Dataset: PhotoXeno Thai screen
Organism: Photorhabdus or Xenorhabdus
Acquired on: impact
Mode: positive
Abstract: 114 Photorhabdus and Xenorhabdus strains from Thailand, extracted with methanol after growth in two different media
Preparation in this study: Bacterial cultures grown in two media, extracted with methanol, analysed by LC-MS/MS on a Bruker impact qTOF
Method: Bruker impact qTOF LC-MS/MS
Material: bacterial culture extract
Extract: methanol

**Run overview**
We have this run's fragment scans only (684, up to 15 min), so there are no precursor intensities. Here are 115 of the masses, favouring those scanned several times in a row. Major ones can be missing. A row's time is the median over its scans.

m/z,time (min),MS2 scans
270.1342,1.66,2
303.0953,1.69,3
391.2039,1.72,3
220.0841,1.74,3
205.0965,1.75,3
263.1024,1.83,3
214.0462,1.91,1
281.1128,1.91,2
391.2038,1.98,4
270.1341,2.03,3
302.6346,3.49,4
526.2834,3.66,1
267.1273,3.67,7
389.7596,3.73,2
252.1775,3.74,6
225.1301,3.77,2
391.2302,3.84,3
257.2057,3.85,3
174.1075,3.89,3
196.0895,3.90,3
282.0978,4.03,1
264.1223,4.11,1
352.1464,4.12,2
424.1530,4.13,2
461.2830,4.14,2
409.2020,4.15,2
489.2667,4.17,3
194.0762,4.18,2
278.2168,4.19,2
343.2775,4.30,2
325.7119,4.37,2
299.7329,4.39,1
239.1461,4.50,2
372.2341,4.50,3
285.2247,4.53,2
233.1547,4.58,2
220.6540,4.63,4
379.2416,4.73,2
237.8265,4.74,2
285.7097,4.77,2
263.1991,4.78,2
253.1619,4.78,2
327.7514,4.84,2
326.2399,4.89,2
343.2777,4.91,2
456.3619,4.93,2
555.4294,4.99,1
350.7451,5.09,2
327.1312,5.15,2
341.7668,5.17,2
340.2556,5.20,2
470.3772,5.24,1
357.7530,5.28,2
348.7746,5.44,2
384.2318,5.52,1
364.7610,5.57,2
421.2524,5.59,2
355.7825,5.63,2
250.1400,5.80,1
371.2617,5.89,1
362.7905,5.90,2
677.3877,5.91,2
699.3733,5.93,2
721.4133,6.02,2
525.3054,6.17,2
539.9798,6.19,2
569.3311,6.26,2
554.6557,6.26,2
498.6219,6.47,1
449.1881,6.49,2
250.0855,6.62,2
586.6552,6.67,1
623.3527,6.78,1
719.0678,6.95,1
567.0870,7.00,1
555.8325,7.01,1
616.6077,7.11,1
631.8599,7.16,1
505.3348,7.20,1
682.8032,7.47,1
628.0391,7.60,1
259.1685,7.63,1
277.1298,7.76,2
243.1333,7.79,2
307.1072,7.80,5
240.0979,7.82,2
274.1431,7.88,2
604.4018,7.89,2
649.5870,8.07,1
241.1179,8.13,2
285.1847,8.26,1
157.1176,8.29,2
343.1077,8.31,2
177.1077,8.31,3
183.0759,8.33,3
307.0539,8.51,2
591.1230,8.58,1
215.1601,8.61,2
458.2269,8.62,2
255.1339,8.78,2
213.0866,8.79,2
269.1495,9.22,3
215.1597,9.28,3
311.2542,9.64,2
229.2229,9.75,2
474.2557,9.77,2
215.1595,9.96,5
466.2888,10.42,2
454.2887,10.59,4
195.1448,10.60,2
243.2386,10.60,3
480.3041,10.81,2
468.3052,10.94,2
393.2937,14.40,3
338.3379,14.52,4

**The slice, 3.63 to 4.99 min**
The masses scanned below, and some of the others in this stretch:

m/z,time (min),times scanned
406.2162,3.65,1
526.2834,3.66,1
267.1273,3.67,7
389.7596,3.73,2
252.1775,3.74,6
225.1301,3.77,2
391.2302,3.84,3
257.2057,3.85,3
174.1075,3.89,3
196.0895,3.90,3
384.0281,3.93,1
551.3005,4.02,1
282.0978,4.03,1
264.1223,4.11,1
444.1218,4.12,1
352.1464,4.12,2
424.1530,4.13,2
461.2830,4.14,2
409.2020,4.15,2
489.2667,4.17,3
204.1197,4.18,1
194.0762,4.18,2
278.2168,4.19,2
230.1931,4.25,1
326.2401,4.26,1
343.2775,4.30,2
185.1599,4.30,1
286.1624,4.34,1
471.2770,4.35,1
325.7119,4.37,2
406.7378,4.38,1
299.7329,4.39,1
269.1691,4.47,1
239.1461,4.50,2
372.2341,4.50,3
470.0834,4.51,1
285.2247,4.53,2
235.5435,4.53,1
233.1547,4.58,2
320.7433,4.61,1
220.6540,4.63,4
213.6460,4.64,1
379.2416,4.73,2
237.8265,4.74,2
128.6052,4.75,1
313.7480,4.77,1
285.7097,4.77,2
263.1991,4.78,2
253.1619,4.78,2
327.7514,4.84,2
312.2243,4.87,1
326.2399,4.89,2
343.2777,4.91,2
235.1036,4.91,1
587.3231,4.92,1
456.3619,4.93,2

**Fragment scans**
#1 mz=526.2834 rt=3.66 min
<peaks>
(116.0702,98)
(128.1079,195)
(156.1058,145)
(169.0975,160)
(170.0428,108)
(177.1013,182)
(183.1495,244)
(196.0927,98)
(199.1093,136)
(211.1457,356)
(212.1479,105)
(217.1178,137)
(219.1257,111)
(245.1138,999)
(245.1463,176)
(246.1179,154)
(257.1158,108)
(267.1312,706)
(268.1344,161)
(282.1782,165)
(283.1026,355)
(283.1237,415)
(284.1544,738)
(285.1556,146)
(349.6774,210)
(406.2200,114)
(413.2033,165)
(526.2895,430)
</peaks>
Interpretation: Likely formula C24H39N5O8 ([M+H]+, ion C24H40N5O8+). (p = 0.88). Likely class: Polypeptides.
Annotated peaks:
  526.2895: C24H40N5O8+ (precursor)
  284.1544: C8H22N5O6+
  283.1026: C11H15N4O5+
  257.1158: C16H17O3+
  245.1463: C11H21N2O4+
  217.1178: C9H17N2O4+
  211.1457: C16H19+
  196.0927: C5H14N3O5+
  183.1495: C10H19N2O+
  170.0428: C7H8NO4+
  169.0975: C8H13N2O2+
  128.1079: C7H14NO+
  116.0702: C5H10NO2+

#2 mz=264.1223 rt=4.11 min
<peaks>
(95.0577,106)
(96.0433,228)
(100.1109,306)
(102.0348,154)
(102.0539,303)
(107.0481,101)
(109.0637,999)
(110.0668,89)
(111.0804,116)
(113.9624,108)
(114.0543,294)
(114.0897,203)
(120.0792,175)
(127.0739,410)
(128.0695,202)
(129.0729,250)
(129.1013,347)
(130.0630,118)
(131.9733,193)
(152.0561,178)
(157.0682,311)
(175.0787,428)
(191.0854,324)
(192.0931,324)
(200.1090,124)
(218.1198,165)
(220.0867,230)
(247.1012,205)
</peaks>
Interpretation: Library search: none. Tentative formulas, best first: C11H22NO4S+ 0.12. Mass differences fit CH2O2 + H2O to 200.1090. Fragments with one fitting formula: 102.0539 C4H8NO2+, 100.1109 C6H14N+.

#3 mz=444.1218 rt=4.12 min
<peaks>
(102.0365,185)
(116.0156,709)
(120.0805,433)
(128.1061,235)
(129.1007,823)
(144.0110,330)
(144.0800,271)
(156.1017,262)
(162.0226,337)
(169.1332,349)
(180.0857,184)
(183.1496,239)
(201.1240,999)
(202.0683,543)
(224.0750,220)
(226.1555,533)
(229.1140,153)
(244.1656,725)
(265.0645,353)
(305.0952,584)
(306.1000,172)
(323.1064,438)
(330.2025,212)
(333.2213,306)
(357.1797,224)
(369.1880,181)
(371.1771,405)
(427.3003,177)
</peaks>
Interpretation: Ion formula probably C18H26N3O6S2+. (p = 0.68).
Annotated peaks:
  183.1496: C10H19N2O+
  169.1332: C9H17N2O+
  162.0226: C5H8NO3S+
  156.1017: C8H14NO2+
  144.0800: C10H10N+
  144.0110: C5H6NO2S+
  129.1007: C6H13N2O+
  128.1061: C7H14NO+
  120.0805: C8H10N+
  116.0156: C4H6NOS+
  102.0365: C4H8NS+

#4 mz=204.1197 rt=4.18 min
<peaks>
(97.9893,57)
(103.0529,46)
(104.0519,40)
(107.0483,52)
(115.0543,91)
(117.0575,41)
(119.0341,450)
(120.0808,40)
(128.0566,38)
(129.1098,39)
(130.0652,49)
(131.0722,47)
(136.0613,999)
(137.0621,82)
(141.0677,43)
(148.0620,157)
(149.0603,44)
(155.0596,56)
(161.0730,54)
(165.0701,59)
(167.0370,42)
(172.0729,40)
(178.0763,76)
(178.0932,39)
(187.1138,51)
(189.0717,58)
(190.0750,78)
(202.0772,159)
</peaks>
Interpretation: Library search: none. Tentative formulas, best first: C9H18NO4+ 0.14.

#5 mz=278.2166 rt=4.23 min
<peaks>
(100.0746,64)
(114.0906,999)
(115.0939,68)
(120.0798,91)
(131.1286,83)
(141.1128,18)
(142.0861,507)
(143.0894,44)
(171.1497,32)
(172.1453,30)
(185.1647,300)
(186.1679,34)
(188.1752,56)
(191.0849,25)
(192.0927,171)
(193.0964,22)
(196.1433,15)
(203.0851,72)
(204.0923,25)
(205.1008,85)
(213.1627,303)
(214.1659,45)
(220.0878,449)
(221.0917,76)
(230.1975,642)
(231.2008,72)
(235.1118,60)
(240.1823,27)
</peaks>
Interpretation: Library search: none. Tentative formulas, best first: C11H28N5O3+ 0.10. Fragments with one fitting formula: 131.1286 C5H15N4+.

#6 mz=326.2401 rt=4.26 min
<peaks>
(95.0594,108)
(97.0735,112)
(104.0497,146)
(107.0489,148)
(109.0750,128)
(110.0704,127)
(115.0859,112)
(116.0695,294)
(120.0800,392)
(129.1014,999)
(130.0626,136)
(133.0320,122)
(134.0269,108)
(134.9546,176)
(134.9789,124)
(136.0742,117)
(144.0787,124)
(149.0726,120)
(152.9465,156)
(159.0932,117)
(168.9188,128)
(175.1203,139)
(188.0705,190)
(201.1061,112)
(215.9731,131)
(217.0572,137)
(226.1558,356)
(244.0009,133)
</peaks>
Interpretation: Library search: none. Tentative formulas, best first: C17H32N3O3+ 0.15. Fragments with one fitting formula: 116.0695 C5H10NO2+, 115.0859 C5H11N2O+.

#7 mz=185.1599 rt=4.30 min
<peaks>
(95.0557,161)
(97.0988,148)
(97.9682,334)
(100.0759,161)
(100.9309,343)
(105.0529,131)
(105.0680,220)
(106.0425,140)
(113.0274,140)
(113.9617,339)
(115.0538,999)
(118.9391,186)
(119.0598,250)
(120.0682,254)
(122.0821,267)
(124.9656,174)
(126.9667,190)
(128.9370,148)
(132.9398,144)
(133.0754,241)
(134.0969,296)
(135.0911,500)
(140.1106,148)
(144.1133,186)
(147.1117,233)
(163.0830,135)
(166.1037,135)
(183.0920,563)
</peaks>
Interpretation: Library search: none. No formula scored well.

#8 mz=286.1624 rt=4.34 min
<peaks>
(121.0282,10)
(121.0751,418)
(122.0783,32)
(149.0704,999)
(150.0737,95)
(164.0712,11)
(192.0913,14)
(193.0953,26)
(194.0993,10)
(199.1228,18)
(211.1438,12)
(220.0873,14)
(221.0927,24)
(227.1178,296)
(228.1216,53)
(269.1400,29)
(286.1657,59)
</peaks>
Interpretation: Ion formula probably C15H20N5O+. A better scan would help confirm this. (p = 0.73).
Annotated peaks:
  286.1657: C15H20N5O+ (precursor)
  227.1178: C14H15N2O+ (CH5N3 lost)
  149.0704: C8H9N2O+
  121.0751: C7H9N2+

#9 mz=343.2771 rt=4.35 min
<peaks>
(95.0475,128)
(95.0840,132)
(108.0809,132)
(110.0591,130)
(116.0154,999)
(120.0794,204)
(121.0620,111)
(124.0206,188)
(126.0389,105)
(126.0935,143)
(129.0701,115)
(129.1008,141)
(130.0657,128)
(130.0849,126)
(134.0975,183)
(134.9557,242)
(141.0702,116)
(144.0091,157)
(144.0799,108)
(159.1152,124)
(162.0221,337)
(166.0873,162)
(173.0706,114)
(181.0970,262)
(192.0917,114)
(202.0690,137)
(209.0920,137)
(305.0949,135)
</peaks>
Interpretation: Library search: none. No formula scored well. Fragments with one fitting formula: 108.0809 C7H10N+.

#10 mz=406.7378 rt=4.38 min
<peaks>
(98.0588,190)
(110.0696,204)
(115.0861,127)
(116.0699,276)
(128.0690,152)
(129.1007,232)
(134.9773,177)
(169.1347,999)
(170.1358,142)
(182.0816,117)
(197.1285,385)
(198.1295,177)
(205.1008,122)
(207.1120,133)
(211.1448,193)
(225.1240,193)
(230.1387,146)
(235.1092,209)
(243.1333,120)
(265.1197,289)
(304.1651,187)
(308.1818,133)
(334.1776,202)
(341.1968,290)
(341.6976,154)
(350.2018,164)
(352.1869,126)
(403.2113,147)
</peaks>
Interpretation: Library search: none. No formula scored well. Fragments with one fitting formula: 116.0699 C5H10NO2+, 115.0861 C5H11N2O+.

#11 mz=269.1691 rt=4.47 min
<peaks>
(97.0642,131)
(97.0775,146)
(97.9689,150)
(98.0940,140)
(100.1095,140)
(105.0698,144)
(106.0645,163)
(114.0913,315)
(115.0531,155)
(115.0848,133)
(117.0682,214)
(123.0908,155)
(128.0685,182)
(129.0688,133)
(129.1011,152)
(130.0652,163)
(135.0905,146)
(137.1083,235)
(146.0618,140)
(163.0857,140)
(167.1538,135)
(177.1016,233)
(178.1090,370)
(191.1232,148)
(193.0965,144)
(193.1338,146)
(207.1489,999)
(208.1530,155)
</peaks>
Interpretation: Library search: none. No formula scored well. Mass differences fit C6H6 to 191.1232. Fragments with one fitting formula: 137.1083 C8H13N2+, 115.0848 C5H11N2O+, 98.0940 C6H12N+.

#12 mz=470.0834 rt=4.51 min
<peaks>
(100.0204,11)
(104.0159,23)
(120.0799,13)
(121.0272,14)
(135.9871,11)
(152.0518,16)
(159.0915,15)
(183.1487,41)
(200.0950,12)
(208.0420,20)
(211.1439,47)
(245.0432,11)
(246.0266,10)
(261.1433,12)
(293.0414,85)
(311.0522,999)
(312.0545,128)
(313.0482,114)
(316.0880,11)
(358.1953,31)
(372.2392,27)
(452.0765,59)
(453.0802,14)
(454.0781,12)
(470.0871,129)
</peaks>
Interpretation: Likely formula C19H23N3O5S3 ([M+H]+, ion C19H24N3O5S3+). (p = 0.89). Likely class: Carboxylic acids and derivatives.
Chance of each structure for C19H23N3O5S3 [M+H]+:
  CC1(C(=O)O)CSC(CC(O)C2CSC(C3CS(=O)C(c4ccccc4O)=N3)N2)=N1 (in silico): 0.15
  CC1(C(=O)O)CSC(CC(O)C2CSC(C3CSC(c4c(O)cccc4O)=N3)N2)=N1 (in silico): 0.03
  other: 0.82
Annotated peaks:
  470.0871: C19H24N3O5S3+ (precursor)
  452.0765: C19H22N3O4S3+ (H2O lost)
  211.1439: C11H19N2O2+
  183.1487: C10H19N2O+

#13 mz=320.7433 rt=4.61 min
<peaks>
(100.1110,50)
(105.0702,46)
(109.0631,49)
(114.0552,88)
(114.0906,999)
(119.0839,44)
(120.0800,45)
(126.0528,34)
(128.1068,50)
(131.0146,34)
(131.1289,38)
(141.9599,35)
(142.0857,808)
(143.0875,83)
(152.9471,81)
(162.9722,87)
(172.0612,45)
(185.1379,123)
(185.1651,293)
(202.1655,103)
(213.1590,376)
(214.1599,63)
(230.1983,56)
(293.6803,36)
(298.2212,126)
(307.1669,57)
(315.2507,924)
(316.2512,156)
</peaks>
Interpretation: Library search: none. No formula scored well. Fragments with one fitting formula: 114.0552 C5H8NO2+, 100.1110 C6H14N+.

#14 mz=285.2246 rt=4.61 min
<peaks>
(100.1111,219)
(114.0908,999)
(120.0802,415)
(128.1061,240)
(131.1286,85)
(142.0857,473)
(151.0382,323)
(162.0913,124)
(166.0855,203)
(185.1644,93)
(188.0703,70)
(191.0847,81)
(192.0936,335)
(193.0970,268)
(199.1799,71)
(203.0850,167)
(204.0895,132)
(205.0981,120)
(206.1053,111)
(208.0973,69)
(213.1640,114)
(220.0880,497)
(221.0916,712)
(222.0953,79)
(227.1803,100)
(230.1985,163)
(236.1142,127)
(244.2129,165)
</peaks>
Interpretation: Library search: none. No formula scored well. Fragments with one fitting formula: 131.1286 C5H15N4+, 100.1111 C6H14N+.

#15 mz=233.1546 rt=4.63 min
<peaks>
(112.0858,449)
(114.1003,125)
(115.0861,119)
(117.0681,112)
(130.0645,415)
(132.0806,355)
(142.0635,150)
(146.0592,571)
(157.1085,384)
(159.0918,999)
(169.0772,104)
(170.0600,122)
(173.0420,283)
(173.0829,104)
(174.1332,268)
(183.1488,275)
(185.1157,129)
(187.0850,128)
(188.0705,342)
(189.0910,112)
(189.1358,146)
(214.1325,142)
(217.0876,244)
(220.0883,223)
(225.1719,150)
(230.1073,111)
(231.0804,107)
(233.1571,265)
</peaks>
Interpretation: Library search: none. No formula scored well. Fragments with one fitting formula: 114.1003 C5H12N3+.

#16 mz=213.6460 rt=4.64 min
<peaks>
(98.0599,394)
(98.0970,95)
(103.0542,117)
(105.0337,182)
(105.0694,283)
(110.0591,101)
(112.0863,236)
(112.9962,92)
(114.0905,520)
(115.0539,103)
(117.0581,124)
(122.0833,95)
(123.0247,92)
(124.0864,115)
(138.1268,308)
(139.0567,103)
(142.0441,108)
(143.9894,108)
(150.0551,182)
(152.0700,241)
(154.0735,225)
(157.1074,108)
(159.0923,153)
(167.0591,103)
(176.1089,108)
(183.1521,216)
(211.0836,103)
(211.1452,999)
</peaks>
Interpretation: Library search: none. No formula scored well.

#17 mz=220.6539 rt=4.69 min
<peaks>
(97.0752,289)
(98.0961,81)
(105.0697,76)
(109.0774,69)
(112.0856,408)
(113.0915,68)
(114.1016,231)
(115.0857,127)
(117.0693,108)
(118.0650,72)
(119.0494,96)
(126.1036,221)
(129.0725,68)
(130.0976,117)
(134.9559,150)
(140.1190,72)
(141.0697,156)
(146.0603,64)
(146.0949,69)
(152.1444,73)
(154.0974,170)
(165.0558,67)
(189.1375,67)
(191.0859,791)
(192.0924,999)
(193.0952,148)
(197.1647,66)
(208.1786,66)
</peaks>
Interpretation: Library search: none. No formula scored well.

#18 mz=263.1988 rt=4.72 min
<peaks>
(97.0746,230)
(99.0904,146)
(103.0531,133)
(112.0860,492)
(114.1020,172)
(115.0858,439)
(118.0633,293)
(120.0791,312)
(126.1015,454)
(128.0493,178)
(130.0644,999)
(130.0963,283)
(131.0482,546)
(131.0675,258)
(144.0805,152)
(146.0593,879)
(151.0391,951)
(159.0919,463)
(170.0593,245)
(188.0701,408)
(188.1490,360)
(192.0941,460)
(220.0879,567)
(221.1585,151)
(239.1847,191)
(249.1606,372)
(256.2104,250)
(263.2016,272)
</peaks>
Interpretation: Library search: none. No formula scored well. Fragments with one fitting formula: 115.0858 C5H11N2O+, 99.0904 C5H11N2+.

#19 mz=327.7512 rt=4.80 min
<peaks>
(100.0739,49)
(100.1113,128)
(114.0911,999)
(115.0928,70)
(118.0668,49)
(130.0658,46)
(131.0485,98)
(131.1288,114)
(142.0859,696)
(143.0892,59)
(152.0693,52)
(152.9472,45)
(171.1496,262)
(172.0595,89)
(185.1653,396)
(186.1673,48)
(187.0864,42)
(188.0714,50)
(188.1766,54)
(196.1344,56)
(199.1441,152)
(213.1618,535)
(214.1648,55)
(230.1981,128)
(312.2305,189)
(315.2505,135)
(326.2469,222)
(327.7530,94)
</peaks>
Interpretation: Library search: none. No formula scored well. Fragments with one fitting formula: 100.1113 C6H14N+.

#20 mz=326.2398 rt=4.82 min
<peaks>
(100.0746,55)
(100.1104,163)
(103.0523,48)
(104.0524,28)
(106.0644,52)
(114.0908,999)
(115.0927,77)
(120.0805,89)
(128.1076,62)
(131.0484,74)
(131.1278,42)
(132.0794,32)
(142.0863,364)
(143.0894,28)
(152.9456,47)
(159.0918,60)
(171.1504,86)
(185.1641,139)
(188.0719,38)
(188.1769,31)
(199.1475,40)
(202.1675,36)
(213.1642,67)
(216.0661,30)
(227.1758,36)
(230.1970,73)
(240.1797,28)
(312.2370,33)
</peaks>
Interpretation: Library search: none. Tentative formulas, best first: C17H32N3O3+ 0.10. Fragments with one fitting formula: 100.1104 C6H14N+.

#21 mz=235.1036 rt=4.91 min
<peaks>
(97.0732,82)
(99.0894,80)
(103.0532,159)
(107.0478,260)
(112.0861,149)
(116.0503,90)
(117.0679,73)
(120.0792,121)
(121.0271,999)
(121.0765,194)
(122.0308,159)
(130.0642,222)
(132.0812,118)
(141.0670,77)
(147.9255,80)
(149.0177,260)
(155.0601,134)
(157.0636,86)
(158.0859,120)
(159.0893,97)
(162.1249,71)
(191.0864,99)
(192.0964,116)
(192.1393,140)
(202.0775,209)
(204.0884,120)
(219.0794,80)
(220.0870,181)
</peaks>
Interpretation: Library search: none. No formula scored well. Mass differences fit HNCO to 192.0964. Fragments with one fitting formula: 99.0894 C5H11N2+.

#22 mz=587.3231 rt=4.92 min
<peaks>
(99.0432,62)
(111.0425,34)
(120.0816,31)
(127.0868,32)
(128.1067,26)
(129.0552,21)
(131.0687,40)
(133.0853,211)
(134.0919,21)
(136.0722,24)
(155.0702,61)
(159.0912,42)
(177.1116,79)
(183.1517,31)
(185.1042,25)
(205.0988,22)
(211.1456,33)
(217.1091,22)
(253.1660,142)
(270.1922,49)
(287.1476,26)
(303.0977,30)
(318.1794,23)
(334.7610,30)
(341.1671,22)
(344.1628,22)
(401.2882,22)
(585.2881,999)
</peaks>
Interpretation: Ion formula probably C26H51O14+. A better scan would help confirm this.

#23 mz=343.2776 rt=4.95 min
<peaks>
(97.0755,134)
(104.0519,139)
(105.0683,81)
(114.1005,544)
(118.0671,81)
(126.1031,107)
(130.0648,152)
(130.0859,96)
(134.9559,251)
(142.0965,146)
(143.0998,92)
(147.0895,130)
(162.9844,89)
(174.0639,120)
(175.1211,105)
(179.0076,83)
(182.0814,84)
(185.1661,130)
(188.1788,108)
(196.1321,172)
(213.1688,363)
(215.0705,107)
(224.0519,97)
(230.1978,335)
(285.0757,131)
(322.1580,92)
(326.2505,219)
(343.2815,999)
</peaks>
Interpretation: Ion formula probably C16H35N6O2+. A better scan would help confirm this. (p = 0.76).
Annotated peaks:
  343.2815: C16H35N6O2+ (precursor)
  326.2505: C16H32N5O2+ (NH3 lost)
  230.1978: C10H24N5O+
  213.1688: C10H21N4O+
  196.1321: C11H18NO2+
  175.1211: C11H15N2+
  147.0895: C9H11N2+
  142.0965: C6H12N3O+
  130.0859: C6H12NO2+
  130.0648: C9H8N+
  114.1005: C5H12N3+
  105.0683: C8H9+
  97.0755: C5H9N2+

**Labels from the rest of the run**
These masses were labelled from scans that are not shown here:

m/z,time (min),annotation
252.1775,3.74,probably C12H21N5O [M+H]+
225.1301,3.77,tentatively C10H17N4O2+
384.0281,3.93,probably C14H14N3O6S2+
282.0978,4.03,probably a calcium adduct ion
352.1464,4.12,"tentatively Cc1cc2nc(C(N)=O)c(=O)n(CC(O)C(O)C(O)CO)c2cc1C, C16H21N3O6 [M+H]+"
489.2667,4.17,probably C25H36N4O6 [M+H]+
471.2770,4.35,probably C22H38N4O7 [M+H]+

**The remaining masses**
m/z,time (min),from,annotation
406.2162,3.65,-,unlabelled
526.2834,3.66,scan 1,probably C24H39N5O8 [M+H]+
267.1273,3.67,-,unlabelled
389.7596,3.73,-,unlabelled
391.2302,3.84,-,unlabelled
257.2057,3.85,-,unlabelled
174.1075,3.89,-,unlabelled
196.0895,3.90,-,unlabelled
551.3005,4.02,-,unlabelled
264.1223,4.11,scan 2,unlabelled
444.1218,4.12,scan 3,tentatively C18H26N3O6S2+
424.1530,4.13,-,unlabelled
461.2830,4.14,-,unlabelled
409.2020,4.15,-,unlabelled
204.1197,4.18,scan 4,unlabelled
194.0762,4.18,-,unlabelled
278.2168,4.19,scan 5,unlabelled
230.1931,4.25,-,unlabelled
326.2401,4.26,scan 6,unlabelled
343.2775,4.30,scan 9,unlabelled
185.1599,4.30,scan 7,unlabelled
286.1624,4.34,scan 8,tentatively C15H20N5O+
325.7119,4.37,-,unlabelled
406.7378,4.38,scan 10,unlabelled
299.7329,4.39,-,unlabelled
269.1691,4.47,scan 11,unlabelled
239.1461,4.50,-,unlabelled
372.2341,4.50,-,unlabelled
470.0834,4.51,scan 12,probably C19H23N3O5S3 [M+H]+
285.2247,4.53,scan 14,unlabelled
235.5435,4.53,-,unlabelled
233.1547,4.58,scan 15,unlabelled
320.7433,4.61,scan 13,unlabelled
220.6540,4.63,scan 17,unlabelled
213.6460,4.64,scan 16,unlabelled
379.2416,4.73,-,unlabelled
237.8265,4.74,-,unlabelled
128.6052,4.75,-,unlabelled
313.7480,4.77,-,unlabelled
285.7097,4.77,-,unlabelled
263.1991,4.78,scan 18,unlabelled
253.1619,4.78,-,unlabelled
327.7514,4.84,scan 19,unlabelled
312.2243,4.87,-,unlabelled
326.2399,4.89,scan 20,unlabelled
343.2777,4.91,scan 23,tentatively C16H35N6O2+
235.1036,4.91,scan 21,unlabelled
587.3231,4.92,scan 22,tentatively C26H51O14+
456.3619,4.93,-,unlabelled